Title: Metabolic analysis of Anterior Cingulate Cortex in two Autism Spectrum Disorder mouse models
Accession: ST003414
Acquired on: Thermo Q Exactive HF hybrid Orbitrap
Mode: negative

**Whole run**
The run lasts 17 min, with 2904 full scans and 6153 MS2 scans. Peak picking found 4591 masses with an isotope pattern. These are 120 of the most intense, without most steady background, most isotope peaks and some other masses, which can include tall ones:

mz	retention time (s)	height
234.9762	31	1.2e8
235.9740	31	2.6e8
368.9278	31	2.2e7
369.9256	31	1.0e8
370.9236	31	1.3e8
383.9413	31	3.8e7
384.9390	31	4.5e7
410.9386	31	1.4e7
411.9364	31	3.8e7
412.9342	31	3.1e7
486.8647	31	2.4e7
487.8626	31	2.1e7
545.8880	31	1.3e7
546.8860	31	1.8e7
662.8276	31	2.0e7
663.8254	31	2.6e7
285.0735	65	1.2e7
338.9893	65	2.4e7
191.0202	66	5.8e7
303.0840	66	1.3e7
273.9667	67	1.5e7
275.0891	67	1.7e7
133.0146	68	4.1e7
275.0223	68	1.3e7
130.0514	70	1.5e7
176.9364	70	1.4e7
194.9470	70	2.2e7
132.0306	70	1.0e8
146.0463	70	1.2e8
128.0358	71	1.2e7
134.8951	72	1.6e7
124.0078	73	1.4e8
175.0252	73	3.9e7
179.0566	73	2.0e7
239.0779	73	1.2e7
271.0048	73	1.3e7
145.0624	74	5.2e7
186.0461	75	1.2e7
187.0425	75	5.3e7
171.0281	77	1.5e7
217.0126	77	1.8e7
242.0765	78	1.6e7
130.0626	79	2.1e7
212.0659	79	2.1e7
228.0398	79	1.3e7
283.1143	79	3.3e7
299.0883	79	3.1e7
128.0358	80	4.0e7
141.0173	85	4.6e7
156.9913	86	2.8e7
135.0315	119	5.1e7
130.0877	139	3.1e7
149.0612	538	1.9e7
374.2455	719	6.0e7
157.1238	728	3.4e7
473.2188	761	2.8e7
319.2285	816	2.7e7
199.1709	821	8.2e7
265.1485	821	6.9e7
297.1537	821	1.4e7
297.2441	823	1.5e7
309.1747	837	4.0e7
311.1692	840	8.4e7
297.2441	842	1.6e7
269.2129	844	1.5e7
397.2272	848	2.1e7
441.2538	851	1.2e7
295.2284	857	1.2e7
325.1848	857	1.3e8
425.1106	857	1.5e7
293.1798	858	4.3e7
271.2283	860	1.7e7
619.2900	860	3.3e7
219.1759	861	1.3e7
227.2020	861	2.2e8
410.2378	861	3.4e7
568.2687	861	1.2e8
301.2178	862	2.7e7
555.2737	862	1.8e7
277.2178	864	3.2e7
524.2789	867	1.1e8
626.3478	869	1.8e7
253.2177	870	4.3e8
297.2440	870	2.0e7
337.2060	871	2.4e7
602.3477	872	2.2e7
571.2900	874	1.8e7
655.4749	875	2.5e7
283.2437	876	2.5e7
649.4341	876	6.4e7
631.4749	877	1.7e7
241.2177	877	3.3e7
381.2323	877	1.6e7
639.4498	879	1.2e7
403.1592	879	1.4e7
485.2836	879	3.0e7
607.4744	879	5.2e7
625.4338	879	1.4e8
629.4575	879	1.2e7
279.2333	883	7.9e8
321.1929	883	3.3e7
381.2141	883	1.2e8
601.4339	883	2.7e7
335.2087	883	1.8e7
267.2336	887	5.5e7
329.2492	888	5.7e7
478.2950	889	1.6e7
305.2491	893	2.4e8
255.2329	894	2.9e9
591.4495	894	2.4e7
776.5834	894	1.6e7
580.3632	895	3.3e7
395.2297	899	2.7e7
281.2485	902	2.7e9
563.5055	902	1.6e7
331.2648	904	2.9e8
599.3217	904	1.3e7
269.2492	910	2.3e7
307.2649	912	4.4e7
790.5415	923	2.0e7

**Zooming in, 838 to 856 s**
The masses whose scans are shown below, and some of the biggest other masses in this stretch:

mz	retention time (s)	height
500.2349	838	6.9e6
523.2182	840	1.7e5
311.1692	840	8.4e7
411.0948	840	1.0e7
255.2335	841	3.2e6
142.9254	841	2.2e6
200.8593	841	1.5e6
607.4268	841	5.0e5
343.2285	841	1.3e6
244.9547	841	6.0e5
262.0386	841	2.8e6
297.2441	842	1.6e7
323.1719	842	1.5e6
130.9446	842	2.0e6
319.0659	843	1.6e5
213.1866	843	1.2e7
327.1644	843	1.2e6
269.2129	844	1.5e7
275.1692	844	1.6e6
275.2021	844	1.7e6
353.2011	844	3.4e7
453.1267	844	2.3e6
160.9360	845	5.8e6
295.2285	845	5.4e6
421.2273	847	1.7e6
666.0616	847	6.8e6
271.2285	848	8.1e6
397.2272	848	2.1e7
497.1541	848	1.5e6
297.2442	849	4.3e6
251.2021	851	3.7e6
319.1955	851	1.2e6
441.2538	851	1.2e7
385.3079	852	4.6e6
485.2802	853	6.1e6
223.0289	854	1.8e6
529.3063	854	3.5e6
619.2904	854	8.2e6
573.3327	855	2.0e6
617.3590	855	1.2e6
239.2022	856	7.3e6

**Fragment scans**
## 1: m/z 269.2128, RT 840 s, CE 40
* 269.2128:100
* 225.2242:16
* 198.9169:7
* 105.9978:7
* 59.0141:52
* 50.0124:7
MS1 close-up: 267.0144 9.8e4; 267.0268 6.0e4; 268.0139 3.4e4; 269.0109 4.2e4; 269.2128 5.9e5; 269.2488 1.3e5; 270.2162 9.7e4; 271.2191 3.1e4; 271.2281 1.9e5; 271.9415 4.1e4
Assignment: Composition C16H29O3-; not identified further.
Fragment ions: 59.0141 = C2H3O2- | 269.2128 = C16H29O3- precursor

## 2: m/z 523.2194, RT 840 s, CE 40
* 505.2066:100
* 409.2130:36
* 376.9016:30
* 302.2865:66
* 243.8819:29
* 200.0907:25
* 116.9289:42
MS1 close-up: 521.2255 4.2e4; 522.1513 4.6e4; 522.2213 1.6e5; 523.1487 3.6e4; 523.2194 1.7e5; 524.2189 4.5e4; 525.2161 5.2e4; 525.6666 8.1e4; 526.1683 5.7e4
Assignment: Tentative composition C26H35O11-. Much of the strong signal is not assigned to this ion.

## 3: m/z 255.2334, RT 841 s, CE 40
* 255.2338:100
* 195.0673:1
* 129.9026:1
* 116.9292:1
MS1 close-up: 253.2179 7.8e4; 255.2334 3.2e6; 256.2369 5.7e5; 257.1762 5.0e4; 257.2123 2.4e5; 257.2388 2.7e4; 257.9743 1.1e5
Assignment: Composition C16H31O2-; not identified further. May be an in-source fragment.

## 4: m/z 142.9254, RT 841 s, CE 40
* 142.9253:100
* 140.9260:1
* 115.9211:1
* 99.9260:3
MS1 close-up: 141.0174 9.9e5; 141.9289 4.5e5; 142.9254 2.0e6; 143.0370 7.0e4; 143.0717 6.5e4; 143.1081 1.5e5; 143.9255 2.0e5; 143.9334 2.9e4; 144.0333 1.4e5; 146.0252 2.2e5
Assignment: Tentative composition C3BrN2-. A better scan would help confirm this.

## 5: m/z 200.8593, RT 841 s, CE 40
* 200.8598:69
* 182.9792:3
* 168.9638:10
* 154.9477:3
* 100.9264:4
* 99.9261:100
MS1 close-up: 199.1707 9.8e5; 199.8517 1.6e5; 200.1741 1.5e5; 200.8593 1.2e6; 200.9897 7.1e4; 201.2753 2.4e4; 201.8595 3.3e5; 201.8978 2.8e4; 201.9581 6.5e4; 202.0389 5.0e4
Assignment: Likely inorganic or metal-containing ion.

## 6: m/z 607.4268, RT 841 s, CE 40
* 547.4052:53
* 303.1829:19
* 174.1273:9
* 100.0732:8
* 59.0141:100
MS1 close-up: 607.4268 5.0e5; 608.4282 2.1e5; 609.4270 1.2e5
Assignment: Neutral losses: C2H4O2 to 547.4052. No formula scored well. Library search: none.

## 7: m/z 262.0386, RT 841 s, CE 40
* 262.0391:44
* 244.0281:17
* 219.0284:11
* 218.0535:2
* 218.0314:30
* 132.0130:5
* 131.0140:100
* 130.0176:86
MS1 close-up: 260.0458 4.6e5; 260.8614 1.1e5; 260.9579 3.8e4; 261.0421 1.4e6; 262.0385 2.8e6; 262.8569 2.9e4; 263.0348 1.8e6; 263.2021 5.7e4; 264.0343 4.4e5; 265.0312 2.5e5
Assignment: Likely metal adduct ion.

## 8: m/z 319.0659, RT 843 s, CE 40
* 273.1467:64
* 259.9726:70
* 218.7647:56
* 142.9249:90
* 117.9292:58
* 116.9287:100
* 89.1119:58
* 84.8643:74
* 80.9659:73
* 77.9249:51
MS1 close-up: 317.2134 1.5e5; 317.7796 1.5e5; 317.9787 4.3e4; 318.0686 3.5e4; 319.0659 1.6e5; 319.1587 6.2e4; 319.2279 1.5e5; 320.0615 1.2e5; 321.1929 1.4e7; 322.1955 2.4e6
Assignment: Likely inorganic or metal-containing ion. The spectrum may be mixed.

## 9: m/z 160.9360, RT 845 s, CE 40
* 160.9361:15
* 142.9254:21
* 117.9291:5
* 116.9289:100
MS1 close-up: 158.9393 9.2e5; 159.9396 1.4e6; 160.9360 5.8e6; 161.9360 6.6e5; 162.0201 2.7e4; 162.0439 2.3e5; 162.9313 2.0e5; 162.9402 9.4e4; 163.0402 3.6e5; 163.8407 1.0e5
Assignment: Likely inorganic or metal-containing ion.

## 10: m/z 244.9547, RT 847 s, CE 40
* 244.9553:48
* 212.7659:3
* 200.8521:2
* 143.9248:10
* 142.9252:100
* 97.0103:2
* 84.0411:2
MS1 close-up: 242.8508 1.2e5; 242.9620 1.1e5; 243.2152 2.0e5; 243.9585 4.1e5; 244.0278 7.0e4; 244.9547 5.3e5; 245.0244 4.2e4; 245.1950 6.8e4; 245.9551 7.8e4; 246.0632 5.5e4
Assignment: Likely inorganic or metal-containing ion. A better scan would help confirm this.

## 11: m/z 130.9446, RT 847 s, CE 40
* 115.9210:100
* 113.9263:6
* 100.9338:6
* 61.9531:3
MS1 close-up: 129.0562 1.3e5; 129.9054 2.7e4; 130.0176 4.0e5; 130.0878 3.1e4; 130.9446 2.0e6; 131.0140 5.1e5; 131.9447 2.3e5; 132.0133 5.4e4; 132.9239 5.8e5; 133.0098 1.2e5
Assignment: Likely inorganic or metal-containing ion.

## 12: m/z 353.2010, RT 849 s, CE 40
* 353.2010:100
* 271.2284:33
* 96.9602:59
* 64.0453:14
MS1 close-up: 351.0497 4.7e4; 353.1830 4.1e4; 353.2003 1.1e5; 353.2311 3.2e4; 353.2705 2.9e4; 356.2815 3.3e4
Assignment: Tentative composition C16H33O6S-. Class: Organic sulfuric acids and derivatives.
Fragment ions: 96.9602 = HO4S- | 271.2284 = C16H31O3- (loss of H2O3S) | 353.2010 = C16H33O6S- precursor

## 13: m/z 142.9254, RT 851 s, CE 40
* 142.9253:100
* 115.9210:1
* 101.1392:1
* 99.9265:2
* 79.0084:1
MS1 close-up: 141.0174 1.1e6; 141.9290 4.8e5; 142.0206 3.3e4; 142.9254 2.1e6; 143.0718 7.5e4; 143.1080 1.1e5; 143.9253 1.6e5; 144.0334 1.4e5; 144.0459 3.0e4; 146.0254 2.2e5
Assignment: Tentative composition C3BrN2-. A better scan would help confirm this.

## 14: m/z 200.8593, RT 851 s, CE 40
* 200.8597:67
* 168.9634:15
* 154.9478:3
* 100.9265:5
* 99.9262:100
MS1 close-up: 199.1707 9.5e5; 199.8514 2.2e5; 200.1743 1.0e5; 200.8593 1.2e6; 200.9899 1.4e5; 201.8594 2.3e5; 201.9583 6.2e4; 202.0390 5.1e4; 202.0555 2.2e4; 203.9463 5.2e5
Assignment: Likely inorganic or metal-containing ion.

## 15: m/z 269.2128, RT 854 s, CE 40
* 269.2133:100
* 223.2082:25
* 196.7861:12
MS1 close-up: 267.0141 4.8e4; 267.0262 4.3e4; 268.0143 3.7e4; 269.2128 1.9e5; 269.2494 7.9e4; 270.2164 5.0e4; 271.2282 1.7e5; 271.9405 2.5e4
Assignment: Tentative composition C16H29O3-. A better scan would help confirm this.
Fragment ions: 223.2082 = C15H27O- (loss of CH2O2) | 269.2133 = C16H29O3- precursor

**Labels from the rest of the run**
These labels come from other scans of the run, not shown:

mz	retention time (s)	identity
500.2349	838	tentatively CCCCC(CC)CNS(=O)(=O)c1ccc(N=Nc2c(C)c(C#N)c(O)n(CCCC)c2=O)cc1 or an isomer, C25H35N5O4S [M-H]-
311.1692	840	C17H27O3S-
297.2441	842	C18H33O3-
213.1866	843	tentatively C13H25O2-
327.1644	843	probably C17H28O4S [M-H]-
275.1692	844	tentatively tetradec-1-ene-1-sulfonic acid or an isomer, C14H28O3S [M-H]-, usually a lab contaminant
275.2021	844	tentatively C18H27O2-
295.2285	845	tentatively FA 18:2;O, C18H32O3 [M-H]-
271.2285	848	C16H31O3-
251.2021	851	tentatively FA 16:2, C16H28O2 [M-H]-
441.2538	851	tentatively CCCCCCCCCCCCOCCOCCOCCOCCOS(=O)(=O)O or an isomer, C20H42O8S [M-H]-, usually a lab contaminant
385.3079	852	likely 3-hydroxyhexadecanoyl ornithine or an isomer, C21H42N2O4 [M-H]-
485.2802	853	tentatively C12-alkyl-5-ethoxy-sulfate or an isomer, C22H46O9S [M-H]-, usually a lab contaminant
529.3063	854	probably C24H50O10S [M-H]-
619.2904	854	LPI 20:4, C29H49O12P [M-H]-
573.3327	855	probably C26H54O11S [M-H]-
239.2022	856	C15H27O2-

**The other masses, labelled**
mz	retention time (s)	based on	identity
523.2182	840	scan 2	tentatively C26H35O11- (the spectrum may be mixed)
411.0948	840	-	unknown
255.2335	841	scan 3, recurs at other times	probably C16H31O2- (perhaps background, or a peak's tail)
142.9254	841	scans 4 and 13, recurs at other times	tentatively C3BrN2- (perhaps background, or a peak's tail)
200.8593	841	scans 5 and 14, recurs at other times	probably an inorganic or metal-containing ion (perhaps background, or a peak's tail)
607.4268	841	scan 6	unknown
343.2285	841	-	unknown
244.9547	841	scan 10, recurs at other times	probably an inorganic or metal-containing ion (perhaps background, or a peak's tail)
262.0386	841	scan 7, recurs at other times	probably a metal adduct ion (perhaps background, or a peak's tail)
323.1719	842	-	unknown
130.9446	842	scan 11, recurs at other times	probably an inorganic or metal-containing ion (perhaps background, or a peak's tail)
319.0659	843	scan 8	probably an inorganic or metal-containing ion
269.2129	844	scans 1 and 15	C16H29O3-
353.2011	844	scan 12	tentatively C16H33O6S-
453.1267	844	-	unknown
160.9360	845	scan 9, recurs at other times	probably an inorganic or metal-containing ion (perhaps background, or a peak's tail)
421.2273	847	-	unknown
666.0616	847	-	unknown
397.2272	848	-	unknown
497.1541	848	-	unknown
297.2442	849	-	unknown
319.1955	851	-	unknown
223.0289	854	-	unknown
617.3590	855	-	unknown